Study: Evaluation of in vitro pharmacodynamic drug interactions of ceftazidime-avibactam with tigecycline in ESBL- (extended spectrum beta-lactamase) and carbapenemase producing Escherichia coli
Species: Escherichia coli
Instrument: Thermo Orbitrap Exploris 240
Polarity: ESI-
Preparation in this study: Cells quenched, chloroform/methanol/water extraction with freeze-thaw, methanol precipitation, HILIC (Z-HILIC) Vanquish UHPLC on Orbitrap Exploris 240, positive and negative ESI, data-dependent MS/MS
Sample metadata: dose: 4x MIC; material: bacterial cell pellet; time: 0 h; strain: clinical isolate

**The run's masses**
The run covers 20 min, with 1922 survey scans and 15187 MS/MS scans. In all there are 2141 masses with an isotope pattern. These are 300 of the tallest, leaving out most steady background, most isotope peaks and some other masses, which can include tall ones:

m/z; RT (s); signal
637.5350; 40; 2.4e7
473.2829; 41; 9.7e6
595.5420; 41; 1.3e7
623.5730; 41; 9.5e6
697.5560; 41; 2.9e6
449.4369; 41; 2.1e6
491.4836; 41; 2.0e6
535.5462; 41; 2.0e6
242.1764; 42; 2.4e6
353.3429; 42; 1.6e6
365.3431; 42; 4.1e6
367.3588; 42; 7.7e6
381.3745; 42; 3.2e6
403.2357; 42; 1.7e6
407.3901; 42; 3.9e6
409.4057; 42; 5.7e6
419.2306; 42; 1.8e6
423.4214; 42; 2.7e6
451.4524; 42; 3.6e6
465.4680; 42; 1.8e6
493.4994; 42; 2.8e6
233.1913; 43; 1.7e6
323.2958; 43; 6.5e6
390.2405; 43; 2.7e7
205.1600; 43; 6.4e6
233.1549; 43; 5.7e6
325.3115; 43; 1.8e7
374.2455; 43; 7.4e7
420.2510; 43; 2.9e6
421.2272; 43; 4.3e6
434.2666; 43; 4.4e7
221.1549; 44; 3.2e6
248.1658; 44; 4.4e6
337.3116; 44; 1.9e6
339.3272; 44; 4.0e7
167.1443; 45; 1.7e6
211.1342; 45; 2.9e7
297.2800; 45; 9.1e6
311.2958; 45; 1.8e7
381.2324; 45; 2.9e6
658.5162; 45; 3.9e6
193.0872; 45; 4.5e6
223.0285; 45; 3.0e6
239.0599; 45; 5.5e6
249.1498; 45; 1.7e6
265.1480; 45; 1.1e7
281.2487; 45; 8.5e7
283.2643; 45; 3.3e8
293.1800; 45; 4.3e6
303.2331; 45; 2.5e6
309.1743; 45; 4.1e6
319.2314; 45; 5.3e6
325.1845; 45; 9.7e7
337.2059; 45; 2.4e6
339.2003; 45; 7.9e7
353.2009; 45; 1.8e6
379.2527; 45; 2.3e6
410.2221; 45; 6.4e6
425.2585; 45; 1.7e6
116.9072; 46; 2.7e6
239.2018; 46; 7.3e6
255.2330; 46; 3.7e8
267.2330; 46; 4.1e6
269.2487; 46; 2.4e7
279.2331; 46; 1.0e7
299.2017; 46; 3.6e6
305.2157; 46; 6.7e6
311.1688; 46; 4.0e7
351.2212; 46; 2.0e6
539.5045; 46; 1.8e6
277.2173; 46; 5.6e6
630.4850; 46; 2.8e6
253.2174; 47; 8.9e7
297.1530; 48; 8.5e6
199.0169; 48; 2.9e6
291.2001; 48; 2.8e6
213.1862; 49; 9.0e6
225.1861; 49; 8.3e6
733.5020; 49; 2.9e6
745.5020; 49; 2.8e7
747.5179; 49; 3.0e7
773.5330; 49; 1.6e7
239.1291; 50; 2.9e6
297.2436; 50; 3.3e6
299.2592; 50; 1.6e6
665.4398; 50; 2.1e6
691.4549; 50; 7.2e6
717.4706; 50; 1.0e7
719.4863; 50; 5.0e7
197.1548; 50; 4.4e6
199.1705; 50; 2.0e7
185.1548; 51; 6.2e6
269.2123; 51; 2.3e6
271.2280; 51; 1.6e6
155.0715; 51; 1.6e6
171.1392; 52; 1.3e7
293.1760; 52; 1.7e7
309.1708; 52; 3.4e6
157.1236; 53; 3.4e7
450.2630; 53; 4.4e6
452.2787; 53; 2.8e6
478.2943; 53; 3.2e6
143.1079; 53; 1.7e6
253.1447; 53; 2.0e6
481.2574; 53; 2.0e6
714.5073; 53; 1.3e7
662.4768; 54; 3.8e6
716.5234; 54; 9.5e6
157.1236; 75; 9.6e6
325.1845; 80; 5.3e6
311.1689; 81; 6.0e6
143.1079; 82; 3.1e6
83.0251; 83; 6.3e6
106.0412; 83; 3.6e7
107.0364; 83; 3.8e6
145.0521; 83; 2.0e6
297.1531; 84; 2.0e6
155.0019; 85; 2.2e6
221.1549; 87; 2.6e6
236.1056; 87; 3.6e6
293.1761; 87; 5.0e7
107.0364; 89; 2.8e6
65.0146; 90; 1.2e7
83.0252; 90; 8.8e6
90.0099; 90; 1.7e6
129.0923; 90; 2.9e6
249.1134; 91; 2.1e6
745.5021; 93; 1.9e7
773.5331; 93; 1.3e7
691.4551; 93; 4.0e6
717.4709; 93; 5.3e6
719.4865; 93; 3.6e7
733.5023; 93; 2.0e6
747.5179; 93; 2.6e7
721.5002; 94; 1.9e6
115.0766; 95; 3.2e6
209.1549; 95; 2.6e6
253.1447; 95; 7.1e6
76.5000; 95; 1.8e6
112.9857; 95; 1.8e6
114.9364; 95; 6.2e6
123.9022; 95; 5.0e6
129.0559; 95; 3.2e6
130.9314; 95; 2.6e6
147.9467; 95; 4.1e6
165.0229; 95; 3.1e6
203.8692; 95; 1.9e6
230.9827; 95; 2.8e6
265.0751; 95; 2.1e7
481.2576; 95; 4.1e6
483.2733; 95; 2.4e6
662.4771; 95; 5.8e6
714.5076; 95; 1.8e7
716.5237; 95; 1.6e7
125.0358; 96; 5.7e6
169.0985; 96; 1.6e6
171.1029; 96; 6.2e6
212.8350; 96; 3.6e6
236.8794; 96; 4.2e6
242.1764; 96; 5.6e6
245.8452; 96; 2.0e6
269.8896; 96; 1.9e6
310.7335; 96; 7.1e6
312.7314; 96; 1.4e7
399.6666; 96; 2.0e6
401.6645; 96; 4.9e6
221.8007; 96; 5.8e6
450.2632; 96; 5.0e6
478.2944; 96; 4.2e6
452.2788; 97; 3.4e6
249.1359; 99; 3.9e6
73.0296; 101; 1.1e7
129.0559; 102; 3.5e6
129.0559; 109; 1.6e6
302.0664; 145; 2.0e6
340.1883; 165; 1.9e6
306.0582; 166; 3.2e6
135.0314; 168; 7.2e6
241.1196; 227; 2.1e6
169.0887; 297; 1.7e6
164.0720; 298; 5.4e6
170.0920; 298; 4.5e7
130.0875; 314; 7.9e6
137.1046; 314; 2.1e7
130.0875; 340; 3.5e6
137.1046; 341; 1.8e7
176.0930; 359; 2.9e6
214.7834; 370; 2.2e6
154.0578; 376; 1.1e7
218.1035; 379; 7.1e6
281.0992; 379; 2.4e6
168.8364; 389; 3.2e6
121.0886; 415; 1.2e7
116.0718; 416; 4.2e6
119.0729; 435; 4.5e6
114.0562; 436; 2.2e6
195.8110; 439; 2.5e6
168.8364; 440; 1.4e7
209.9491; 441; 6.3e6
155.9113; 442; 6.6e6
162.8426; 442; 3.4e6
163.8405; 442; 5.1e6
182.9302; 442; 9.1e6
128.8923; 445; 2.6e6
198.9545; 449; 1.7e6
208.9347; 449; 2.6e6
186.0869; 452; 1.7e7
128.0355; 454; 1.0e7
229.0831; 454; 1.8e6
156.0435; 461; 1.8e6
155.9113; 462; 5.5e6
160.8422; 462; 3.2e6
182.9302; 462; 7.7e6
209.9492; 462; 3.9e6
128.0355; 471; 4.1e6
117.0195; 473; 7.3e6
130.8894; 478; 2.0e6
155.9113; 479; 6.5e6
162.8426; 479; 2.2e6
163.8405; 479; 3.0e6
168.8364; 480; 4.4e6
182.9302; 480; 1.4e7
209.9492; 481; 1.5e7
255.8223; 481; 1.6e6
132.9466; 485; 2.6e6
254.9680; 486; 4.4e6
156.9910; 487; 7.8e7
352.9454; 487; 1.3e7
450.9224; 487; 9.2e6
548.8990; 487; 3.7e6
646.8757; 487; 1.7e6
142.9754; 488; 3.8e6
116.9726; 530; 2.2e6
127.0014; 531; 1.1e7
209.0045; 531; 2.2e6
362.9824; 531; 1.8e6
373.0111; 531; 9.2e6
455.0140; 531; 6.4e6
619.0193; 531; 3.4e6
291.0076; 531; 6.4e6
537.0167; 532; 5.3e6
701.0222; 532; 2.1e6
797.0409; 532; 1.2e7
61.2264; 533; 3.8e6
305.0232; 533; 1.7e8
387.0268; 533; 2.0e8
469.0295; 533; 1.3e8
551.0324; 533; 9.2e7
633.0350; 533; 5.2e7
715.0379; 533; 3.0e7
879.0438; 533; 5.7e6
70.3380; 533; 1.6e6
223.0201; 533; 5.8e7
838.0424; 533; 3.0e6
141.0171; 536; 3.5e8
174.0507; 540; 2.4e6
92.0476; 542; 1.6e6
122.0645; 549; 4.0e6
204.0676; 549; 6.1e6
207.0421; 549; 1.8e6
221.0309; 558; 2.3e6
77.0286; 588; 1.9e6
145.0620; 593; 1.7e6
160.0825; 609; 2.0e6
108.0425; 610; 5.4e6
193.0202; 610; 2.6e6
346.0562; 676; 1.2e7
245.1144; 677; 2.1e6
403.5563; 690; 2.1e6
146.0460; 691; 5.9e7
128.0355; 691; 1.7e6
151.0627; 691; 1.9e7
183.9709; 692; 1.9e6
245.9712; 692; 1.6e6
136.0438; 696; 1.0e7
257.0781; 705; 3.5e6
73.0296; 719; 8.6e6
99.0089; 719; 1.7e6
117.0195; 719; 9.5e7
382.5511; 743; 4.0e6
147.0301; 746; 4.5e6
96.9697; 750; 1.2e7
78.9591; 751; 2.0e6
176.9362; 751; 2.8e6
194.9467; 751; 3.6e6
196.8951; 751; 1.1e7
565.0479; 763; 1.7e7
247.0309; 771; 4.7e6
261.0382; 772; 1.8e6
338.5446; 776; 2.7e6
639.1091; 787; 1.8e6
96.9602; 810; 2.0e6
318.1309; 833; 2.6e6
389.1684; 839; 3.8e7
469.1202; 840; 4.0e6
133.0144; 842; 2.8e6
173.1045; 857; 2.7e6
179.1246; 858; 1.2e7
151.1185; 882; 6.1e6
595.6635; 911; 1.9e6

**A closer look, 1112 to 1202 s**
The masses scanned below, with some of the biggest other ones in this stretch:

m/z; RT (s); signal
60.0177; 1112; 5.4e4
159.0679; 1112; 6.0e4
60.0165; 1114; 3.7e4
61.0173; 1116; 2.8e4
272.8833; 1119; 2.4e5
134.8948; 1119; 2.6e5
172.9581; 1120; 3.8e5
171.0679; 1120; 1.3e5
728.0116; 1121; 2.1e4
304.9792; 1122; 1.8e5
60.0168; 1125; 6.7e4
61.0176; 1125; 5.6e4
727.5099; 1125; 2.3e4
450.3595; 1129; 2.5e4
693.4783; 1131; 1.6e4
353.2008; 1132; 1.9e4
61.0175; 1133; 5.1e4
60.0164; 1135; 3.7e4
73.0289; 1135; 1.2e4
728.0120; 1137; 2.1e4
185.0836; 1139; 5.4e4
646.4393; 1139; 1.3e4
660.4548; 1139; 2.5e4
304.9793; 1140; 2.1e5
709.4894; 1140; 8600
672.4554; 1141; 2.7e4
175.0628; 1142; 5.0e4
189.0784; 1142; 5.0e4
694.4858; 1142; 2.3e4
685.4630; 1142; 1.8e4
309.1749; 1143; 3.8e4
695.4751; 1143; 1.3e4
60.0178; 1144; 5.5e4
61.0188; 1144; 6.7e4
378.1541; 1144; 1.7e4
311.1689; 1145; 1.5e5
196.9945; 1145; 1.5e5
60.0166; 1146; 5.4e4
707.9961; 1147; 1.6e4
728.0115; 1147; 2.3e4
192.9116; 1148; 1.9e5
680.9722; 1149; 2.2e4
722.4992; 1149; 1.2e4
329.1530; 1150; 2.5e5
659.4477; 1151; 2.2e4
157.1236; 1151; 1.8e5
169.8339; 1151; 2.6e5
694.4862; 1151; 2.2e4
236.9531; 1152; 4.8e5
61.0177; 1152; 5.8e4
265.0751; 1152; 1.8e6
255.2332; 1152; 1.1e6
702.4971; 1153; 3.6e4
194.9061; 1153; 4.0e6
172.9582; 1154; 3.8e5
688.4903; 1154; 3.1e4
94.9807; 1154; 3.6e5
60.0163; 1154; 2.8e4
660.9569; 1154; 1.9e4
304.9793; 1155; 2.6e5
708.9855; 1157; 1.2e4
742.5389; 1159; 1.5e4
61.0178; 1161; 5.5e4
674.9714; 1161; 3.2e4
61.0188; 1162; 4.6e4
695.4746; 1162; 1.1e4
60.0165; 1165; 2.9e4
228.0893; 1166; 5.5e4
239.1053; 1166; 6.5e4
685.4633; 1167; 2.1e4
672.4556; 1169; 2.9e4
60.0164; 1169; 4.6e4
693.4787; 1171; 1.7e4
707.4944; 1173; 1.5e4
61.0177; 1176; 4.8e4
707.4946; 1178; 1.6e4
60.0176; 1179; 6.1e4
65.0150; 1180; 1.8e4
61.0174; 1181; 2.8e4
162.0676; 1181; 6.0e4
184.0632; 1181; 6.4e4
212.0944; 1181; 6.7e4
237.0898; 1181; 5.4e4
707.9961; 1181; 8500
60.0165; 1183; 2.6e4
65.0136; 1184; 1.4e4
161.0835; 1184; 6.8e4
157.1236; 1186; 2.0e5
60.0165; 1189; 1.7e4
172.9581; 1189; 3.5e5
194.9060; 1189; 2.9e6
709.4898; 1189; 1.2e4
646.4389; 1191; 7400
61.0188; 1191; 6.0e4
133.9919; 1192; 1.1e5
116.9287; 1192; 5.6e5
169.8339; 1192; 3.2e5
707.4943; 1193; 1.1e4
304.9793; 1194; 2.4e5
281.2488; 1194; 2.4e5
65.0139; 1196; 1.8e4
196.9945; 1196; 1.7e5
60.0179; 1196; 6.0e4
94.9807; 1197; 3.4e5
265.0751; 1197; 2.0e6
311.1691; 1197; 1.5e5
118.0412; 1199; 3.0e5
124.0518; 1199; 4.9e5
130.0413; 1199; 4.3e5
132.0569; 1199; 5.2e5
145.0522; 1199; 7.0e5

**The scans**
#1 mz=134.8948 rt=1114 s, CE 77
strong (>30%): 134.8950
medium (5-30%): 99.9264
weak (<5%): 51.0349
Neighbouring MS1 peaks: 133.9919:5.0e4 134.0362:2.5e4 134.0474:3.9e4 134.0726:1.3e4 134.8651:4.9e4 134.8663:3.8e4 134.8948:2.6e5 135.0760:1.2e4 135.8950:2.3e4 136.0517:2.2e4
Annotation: Reads as inorganic or metal-containing ion. This scan alone may not settle the call.

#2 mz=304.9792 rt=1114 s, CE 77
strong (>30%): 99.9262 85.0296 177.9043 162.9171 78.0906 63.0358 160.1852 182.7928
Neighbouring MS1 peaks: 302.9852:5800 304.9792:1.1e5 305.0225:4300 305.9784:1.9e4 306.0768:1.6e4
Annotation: Reads as inorganic or metal-containing ion.

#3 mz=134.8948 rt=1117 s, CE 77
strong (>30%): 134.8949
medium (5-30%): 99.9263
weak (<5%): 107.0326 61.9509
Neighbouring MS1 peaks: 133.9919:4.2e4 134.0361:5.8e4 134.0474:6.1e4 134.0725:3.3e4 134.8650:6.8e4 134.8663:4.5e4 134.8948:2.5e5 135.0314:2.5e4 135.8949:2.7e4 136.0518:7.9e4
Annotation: Reads as inorganic or metal-containing ion. This scan alone may not settle the call.

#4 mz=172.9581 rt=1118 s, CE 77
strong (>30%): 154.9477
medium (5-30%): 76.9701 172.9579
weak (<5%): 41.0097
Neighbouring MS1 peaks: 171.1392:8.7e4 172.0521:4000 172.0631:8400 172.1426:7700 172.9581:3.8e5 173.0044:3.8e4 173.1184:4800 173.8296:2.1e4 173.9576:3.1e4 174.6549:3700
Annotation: Tentative composition C2H5O5S2-. This scan alone may not settle the call.
Annotated peaks:
76.9701 = CHO2S-
154.9477 = C2H3O4S2-
172.9579 = precursor

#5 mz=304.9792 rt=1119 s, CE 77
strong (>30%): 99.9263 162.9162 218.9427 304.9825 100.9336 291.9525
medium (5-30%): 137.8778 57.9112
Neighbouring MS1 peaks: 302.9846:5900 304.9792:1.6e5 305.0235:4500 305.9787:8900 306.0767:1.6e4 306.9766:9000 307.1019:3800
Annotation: Reads as inorganic or metal-containing ion.

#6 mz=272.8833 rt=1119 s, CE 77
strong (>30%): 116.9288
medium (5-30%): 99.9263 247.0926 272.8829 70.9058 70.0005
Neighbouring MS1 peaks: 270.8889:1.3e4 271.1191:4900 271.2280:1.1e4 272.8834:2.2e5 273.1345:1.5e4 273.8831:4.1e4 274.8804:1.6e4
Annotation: Reads as inorganic or metal-containing ion.

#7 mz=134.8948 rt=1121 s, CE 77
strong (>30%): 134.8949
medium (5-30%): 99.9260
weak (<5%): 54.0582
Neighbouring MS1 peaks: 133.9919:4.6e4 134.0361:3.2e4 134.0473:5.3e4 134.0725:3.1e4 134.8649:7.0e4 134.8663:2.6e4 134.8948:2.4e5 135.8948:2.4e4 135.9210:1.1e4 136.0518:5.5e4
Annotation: Reads as inorganic or metal-containing ion. This scan alone may not settle the call.

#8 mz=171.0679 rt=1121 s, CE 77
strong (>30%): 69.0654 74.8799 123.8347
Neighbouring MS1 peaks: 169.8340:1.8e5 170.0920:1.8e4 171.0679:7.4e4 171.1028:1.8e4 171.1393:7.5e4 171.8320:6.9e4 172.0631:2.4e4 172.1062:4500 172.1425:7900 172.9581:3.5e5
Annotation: Tentative composition C9H7N4-. This scan alone may not settle the call. Much of the strong signal is not assigned to this ion. The spectrum may be mixed.

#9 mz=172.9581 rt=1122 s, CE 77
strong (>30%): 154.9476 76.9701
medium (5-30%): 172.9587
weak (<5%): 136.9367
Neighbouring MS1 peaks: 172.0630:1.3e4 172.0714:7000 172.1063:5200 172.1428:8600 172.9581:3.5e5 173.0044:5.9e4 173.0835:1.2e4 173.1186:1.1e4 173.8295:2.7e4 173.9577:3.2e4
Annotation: Tentative composition C2H5O5S2-. This scan alone may not settle the call.
Annotated peaks:
76.9701 = CHO2S-
136.9367 = C2HO3S2-
154.9476 = C2H3O4S2-
172.9587 = precursor

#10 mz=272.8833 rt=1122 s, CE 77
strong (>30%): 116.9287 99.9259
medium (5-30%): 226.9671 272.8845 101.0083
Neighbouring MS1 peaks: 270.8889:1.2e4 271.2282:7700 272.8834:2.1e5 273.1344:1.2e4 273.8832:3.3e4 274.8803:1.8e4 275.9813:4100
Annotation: Reads as inorganic or metal-containing ion.

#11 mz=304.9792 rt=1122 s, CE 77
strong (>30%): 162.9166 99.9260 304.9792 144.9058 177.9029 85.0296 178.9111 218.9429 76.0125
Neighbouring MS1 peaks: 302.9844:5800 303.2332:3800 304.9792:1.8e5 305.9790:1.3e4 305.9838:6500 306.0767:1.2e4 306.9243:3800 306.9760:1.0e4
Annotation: Reads as inorganic or metal-containing ion.

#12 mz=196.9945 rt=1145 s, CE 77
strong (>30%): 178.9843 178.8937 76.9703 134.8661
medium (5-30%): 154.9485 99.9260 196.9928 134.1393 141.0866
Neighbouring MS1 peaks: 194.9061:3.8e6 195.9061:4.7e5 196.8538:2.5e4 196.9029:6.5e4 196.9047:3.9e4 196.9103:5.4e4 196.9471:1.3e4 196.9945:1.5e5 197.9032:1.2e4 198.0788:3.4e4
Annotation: Reads as inorganic or metal-containing ion. The spectrum may be mixed.

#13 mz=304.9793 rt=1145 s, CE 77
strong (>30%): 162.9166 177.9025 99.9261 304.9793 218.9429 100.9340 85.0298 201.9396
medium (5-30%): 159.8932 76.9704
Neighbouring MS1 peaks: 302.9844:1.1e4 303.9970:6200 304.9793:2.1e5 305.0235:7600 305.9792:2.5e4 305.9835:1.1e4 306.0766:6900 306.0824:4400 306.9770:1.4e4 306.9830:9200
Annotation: Reads as inorganic or metal-containing ion.

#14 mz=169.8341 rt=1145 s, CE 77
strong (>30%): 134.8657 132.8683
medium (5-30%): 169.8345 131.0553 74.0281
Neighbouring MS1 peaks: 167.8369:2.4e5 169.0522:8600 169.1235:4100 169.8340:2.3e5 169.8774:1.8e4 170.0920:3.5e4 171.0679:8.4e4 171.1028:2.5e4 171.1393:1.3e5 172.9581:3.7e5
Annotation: Reads as inorganic or metal-containing ion. This scan alone may not settle the call.

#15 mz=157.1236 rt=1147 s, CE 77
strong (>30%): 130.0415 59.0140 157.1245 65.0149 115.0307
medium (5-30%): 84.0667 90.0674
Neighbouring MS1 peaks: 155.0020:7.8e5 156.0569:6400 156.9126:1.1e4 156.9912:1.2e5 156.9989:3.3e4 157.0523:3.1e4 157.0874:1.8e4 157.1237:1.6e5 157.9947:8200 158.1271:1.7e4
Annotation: Ion C9H17O2-, likely [M-H]- of C9H18O2; structure open. The spectrum may be mixed.

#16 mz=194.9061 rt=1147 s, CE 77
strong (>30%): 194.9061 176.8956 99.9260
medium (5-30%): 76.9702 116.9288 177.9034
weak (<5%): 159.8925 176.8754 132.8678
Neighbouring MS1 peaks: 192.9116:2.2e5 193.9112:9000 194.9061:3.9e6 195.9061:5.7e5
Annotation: Reads as inorganic or metal-containing ion.

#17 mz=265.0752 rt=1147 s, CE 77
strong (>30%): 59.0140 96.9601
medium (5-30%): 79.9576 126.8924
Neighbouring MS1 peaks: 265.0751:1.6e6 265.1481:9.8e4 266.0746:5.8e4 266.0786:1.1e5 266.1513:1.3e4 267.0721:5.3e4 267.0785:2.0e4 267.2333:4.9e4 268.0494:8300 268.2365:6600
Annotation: Tentative composition C10H17O6S-. This scan alone may not settle the call.
Annotated peaks:
59.0140 = C2H3O2-
96.9601 = HO4S-

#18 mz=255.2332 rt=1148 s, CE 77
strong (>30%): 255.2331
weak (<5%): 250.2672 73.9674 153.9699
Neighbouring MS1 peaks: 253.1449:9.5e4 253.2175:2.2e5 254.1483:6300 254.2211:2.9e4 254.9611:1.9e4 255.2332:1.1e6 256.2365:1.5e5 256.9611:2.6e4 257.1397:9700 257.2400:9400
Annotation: Tentative composition C16H31O2-.

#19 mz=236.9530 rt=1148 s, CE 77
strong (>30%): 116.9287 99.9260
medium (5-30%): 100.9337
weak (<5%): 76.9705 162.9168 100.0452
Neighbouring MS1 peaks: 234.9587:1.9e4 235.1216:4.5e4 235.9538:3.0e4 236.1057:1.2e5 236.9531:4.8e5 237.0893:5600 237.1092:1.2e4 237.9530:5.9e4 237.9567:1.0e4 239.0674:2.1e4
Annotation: Reads as inorganic or metal-containing ion. This scan alone may not settle the call.

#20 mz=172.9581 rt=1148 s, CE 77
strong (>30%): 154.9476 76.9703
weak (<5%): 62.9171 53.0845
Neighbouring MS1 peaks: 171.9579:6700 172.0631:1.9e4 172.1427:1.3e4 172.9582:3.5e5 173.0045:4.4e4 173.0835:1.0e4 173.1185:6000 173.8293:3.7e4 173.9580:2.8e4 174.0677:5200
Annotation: Tentative composition C2H5O5S2-. This scan alone may not settle the call.
Annotated peaks:
76.9703 = CHO2S-
154.9476 = C2H3O4S2-

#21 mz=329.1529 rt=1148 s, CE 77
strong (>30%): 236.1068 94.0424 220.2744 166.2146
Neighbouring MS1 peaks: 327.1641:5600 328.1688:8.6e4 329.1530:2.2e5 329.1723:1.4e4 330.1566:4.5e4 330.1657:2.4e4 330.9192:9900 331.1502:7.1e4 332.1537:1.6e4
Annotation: The ion is C17H26ClO4-. This ion alone may not settle the call.

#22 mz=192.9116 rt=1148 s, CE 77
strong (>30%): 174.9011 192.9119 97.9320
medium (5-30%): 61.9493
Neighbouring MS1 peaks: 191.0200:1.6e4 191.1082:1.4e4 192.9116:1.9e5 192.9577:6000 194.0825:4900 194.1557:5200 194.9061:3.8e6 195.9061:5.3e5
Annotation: Reads as inorganic or metal-containing ion. This scan alone may not settle the call.

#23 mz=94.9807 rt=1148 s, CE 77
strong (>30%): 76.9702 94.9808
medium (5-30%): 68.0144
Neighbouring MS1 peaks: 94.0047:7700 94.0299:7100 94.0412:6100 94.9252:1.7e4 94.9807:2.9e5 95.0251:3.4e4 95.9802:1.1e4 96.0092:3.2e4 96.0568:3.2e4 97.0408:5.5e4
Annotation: The ion is CH3O3S-. This scan alone may not settle the call.
Structure candidates for CH4O3S [M-H]-, most likely first:
Methanesulfonic acid, CS(=O)(=O)O: 0.21
C=S(=O)(O)O: 0.04
something else: 0.75
Annotated peaks:
76.9702 = CHO2S-
94.9808 = precursor

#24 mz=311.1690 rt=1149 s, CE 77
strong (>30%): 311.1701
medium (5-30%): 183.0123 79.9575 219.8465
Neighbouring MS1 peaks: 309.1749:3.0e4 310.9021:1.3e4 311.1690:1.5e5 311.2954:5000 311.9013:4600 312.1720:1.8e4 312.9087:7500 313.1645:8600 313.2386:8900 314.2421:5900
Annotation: Ion C17H27O3S-, likely [M-H]- of C17H28O3S; structure open.
Structure candidates for C17H28O3S [M-H]-, most likely first:
4-undecylbenzenesulfonic acid, CCCCCCCCCCCc1ccc(S(=O)(=O)O)cc1: 0.20
4-undecan-2-ylbenzenesulfonic acid, CCCCCCCCCC(C)c1ccc(S(=O)(=O)O)cc1: 0.03
something else: 0.77
Annotated peaks:
183.0123 = C8H7O3S-
311.1701 = precursor

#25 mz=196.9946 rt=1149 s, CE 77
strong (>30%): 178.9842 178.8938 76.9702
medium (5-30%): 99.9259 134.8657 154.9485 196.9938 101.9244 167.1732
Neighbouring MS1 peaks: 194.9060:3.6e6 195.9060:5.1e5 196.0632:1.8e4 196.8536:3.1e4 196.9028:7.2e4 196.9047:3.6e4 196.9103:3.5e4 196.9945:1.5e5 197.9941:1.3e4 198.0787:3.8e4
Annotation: Reads as inorganic or metal-containing ion. The spectrum may be mixed.

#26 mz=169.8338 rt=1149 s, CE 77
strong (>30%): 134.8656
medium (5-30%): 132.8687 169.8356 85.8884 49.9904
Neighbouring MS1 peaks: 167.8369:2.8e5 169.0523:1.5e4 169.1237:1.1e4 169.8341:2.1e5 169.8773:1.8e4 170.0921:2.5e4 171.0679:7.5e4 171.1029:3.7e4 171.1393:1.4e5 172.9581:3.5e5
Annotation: Reads as inorganic or metal-containing ion. This scan alone may not settle the call.

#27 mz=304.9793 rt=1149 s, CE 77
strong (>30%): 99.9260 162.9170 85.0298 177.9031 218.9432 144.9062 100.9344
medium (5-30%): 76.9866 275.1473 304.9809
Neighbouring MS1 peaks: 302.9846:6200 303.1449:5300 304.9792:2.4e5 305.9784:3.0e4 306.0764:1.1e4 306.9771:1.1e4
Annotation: Reads as inorganic or metal-containing ion.

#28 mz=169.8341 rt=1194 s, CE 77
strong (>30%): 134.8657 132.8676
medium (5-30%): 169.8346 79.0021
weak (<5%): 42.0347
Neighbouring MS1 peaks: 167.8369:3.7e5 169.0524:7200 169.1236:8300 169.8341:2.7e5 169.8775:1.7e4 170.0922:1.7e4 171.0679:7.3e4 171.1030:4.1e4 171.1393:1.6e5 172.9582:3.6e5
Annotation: Reads as inorganic or metal-containing ion.

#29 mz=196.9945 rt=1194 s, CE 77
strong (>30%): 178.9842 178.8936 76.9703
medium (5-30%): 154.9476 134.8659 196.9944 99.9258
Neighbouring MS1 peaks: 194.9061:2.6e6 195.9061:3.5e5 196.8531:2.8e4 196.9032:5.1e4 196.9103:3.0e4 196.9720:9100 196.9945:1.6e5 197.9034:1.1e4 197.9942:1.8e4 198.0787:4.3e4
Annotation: Reads as inorganic or metal-containing ion.

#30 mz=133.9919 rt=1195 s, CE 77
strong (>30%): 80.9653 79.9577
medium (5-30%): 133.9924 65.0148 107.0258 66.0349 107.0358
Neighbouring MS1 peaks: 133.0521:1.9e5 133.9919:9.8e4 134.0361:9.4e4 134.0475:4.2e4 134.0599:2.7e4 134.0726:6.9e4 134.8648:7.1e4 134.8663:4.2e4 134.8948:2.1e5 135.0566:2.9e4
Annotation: Likely 2-cyanoethanesulfonic acid, N#CCCS(=O)(=O)O (C3H5NO3S, [M-H]-). This scan alone may not settle the call. The spectrum may be mixed.
Structure candidates for C3H5NO3S [M-H]-, most likely first:
2-cyanoethanesulfonic acid, N#CCCS(=O)(=O)O: 0.73
something else: 0.27
Annotated peaks:
80.9653 = HO3S-
133.9924 = precursor

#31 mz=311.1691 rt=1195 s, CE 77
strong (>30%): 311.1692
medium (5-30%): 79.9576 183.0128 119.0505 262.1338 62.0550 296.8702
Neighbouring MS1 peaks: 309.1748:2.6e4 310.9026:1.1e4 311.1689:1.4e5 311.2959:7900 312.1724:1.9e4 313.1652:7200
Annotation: Ion C17H27O3S-, likely [M-H]- of C17H28O3S; structure open.
Structure candidates for C17H28O3S [M-H]-, most likely first:
4-undecan-3-ylbenzenesulfonic acid, CCCCCCCCC(CC)c1ccc(S(=O)(=O)O)cc1: 0.10
C11-LAS, CCCCCCC(CCCC)c1ccc(S(=O)(=O)O)cc1: 0.07
4-undecan-6-ylbenzenesulfonic acid, CCCCCC(CCCCC)c1ccc(S(=O)(=O)O)cc1: 0.05
4-undecan-2-ylbenzenesulfonic acid, CCCCCCCCCC(C)c1ccc(S(=O)(=O)O)cc1: 0.04
something else: 0.74
Annotated peaks:
119.0505 = C8H7O-
183.0128 = C8H7O3S-
311.1692 = precursor

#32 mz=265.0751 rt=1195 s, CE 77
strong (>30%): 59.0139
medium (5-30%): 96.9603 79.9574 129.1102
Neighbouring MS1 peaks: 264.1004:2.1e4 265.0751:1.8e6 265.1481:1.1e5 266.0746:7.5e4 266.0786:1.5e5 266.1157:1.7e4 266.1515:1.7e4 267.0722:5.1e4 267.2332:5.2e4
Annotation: Tentative composition C10H17O6S-. This scan alone may not settle the call.
Annotated peaks:
59.0139 = C2H3O2-
96.9603 = HO4S-

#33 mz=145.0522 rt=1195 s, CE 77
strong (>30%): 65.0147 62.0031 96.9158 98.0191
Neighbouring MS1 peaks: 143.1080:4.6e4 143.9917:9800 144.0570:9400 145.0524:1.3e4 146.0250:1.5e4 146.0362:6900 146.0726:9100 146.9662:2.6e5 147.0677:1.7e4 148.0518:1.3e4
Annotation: Ion C7H5N4-, likely [M-H]- of C7H6N4; structure open.
Structure candidates for C7H6N4 [M-H]-, most likely first:
pyrimido[2,1-c][1,2,4]triazepine, C1=CN2C=CC=NC2=NN=C1: 0.14
1H-pyrimido[4,5-c]diazepine, C1=Cc2cncnc2NN=C1: 0.06
1H-pyrido[2,3-c][1,2,5]triazepine, C1=NNc2ncccc2N=C1: 0.04
something else: 0.76
Annotated peaks:
62.0031 = C4N-
65.0147 = C3HN2-

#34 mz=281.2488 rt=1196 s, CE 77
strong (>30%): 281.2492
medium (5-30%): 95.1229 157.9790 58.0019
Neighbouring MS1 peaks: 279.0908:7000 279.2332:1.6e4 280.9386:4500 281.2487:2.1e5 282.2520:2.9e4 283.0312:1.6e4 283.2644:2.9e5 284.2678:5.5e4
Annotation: Tentative composition C18H33O2-.

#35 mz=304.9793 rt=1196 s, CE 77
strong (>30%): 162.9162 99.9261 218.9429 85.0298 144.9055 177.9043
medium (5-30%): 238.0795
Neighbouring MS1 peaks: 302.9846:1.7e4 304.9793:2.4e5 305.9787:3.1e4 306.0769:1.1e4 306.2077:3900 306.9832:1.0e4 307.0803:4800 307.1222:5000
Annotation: Reads as inorganic or metal-containing ion.

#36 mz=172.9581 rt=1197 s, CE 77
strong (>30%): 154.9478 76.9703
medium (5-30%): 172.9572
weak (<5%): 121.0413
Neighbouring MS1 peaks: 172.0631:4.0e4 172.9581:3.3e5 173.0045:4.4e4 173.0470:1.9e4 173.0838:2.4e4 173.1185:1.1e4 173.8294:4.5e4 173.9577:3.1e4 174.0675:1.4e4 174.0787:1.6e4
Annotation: Reads as inorganic or metal-containing ion. This scan alone may not settle the call.

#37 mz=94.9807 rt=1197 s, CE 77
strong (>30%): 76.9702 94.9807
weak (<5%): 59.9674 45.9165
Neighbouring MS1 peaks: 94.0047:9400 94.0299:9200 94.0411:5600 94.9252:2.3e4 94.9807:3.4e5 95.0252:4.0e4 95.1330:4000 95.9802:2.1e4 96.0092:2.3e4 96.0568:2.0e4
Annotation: The ion is CH3O3S-. This scan alone may not settle the call.
Structure candidates for CH4O3S [M-H]-, most likely first:
Methanesulfonic acid, CS(=O)(=O)O: 0.19
C=S(=O)(O)O: 0.03
something else: 0.78
Annotated peaks:
76.9702 = CHO2S-
94.9807 = precursor

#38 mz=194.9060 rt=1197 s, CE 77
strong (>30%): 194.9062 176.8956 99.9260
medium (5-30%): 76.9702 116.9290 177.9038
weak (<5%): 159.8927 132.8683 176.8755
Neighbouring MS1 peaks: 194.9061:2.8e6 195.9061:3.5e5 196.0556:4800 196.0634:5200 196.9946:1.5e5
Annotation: Reads as inorganic or metal-containing ion.

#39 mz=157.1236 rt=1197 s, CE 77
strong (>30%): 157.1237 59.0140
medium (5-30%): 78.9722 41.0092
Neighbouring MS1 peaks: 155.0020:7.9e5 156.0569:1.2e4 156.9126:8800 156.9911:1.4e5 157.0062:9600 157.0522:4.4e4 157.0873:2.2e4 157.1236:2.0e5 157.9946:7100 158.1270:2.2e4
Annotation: Ion C9H17O2-, likely [M-H]- of C9H18O2; structure open. The spectrum may be mixed.
Structure candidates for C9H18O2 [M-H]-, most likely first:
Heptyl acetate, CCCCCCCOC(C)=O: 0.28
something else: 0.72
Annotated peaks:
59.0140 = C2H3O2-
157.1237 = precursor

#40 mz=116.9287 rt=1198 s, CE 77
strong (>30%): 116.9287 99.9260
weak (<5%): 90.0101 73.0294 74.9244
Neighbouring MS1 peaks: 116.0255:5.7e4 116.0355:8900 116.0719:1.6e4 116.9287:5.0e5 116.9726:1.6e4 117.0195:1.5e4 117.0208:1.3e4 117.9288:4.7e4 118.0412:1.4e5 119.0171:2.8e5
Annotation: Reads as inorganic or metal-containing ion.

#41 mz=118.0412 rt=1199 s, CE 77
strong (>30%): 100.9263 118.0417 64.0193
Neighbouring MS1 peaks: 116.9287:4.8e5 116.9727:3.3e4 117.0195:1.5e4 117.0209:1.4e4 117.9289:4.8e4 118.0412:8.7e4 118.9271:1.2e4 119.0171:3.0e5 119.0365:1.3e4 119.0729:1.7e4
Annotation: Ion C6H4N3-, likely [M-H]- of C6H5N3; structure open.

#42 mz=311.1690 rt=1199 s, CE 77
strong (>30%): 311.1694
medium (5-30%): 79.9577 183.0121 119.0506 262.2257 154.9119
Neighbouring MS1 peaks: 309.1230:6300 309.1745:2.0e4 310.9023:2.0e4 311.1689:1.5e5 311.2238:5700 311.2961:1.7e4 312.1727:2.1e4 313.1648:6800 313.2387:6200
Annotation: [M-H]- of C17H28O3S; a weak lead is 4-undecan-3-ylbenzenesulfonic acid, CCCCCCCCC(CC)c1ccc(S(=O)(=O)O)cc1 or something close to it.
Structure candidates for C17H28O3S [M-H]-, most likely first:
4-undecan-3-ylbenzenesulfonic acid, CCCCCCCCC(CC)c1ccc(S(=O)(=O)O)cc1: 0.10
C11-LAS, CCCCCCC(CCCC)c1ccc(S(=O)(=O)O)cc1: 0.06
4-undecan-2-ylbenzenesulfonic acid, CCCCCCCCCC(C)c1ccc(S(=O)(=O)O)cc1: 0.04
something else: 0.80
Annotated peaks:
119.0506 = C8H7O-
183.0121 = C8H7O3S-
311.1694 = precursor

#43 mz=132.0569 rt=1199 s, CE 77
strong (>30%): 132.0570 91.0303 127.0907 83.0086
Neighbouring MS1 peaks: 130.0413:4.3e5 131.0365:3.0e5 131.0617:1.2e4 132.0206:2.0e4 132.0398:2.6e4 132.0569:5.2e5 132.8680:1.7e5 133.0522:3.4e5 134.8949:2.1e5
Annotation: Ion C7H6N3-, likely [M-H]- of C7H7N3; structure open.

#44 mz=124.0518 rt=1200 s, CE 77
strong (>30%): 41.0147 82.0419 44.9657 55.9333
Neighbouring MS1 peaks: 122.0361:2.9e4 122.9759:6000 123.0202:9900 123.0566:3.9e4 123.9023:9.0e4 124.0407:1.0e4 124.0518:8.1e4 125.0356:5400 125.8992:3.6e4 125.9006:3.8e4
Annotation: Ion C5H6N3O-, likely [M-H]- of C5H7N3O; structure open. The spectrum may be mixed.
Annotated peaks:
82.0419 = C3H4N3-

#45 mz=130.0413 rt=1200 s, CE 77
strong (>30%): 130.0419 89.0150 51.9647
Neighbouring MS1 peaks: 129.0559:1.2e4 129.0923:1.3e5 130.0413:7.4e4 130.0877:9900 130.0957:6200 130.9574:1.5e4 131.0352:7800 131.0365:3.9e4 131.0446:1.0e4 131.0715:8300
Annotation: Ion C7H4N3-, likely [M-H]- of C7H5N3; structure open. This scan alone may not settle the call.
Structure candidates for C7H5N3 [M-H]-, most likely first:
2-(1,3-dihydropyrrol-2-ylidene)propanedinitrile, N#CC(C#N)=C1CC=CN1: 0.07
1,4,10-triazabicyclo[5.3.0]deca-2,3,5,7,9-pentaene, C1=Cn2nccc2C=CN=1: 0.04
something else: 0.89

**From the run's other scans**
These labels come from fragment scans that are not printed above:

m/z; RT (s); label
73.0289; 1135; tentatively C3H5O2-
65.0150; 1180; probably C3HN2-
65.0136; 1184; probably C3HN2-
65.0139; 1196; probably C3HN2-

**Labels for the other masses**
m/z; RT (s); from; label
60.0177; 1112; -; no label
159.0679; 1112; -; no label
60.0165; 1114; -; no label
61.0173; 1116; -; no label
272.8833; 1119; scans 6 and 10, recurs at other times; probably an inorganic or metal-containing ion (perhaps background, or a peak's tail)
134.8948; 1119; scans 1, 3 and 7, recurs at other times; probably an inorganic or metal-containing ion (perhaps background, or a peak's tail)
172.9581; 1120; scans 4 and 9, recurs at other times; tentatively C2H5O5S2- (perhaps background, or a peak's tail)
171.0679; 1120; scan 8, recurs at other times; tentatively C9H7N4- (the spectrum may be mixed) (perhaps background, or a peak's tail)
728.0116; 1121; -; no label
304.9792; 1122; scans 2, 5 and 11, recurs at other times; probably an inorganic or metal-containing ion (perhaps background, or a peak's tail)
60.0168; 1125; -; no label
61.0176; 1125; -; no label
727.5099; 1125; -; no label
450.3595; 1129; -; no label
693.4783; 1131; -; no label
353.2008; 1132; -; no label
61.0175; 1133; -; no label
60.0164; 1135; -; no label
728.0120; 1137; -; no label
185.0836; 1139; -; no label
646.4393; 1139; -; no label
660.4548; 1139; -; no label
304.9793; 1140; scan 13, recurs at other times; probably an inorganic or metal-containing ion (perhaps background, or a peak's tail)
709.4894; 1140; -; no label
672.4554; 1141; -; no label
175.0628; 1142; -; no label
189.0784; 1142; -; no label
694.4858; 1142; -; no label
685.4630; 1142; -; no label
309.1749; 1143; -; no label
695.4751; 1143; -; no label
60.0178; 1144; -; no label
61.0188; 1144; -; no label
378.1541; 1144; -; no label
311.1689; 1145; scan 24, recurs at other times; probably C17H28O3S [M-H]- (perhaps background, or a peak's tail)
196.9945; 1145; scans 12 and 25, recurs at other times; probably an inorganic or metal-containing ion (perhaps background, or a peak's tail)
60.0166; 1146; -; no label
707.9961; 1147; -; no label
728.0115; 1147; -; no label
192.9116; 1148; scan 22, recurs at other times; probably an inorganic or metal-containing ion (perhaps background, or a peak's tail)
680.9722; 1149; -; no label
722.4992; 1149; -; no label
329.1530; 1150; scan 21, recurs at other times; probably C17H26ClO4- (perhaps background, or a peak's tail)
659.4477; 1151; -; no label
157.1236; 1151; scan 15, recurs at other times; probably C9H18O2 [M-H]- (the spectrum may be mixed) (perhaps background, or a peak's tail)
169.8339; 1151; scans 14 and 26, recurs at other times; probably an inorganic or metal-containing ion (perhaps background, or a peak's tail)
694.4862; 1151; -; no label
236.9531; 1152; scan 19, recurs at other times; probably an inorganic or metal-containing ion (perhaps background, or a peak's tail)
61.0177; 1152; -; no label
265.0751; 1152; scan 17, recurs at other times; tentatively C10H17O6S- (perhaps background, or a peak's tail)
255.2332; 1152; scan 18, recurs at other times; tentatively C16H31O2- (perhaps background, or a peak's tail)
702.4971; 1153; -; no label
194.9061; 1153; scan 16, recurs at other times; probably an inorganic or metal-containing ion (perhaps background, or a peak's tail)
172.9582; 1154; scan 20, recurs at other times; tentatively C2H5O5S2- (perhaps background, or a peak's tail)
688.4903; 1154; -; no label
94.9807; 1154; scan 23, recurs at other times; probably CH3O3S- (perhaps background, or a peak's tail)
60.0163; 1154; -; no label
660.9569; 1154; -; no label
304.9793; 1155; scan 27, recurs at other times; probably an inorganic or metal-containing ion (perhaps background, or a peak's tail)
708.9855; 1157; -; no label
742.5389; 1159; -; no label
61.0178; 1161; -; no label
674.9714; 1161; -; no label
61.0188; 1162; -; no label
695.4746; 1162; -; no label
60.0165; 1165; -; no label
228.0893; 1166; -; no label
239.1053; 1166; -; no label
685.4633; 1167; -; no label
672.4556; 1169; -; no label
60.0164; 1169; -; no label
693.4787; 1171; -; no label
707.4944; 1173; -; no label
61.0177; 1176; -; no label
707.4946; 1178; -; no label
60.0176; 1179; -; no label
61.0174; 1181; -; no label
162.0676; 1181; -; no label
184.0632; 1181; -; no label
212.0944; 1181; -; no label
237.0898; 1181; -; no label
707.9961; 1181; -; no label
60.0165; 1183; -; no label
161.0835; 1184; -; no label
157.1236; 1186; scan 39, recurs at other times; probably C9H18O2 [M-H]- (the spectrum may be mixed) (perhaps background, or a peak's tail)
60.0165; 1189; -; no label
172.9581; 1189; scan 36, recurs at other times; probably an inorganic or metal-containing ion (perhaps background, or a peak's tail)
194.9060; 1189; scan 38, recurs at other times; probably an inorganic or metal-containing ion (perhaps background, or a peak's tail)
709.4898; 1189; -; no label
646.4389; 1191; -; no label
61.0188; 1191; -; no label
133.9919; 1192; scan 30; likely 2-cyanoethanesulfonic acid, C3H5NO3S [M-H]- (the spectrum may be mixed)
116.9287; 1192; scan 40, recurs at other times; probably an inorganic or metal-containing ion (perhaps background, or a peak's tail)
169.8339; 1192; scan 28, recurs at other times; probably an inorganic or metal-containing ion (perhaps background, or a peak's tail)
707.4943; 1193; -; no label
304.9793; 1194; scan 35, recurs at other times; probably an inorganic or metal-containing ion (perhaps background, or a peak's tail)
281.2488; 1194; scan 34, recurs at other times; tentatively C18H33O2- (perhaps background, or a peak's tail)
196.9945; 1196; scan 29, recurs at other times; probably an inorganic or metal-containing ion (perhaps background, or a peak's tail)
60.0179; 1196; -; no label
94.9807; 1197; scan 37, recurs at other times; probably CH3O3S- (perhaps background, or a peak's tail)
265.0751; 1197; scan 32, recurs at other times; tentatively C10H17O6S- (perhaps background, or a peak's tail)
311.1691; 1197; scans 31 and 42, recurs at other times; tentatively 4-undecan-3-ylbenzenesulfonic acid or an isomer, C17H28O3S [M-H]-, usually a lab contaminant (perhaps background, or a peak's tail)
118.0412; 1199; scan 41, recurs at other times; probably C6H5N3 [M-H]- (perhaps background, or a peak's tail)
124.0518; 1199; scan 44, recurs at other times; probably C5H7N3O [M-H]- (the spectrum may be mixed) (perhaps background, or a peak's tail)
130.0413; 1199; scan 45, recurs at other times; probably C7H5N3 [M-H]- (perhaps background, or a peak's tail)
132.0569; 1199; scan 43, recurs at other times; probably C7H7N3 [M-H]- (perhaps background, or a peak's tail)
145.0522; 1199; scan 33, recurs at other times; probably C7H6N4 [M-H]- (perhaps background, or a peak's tail)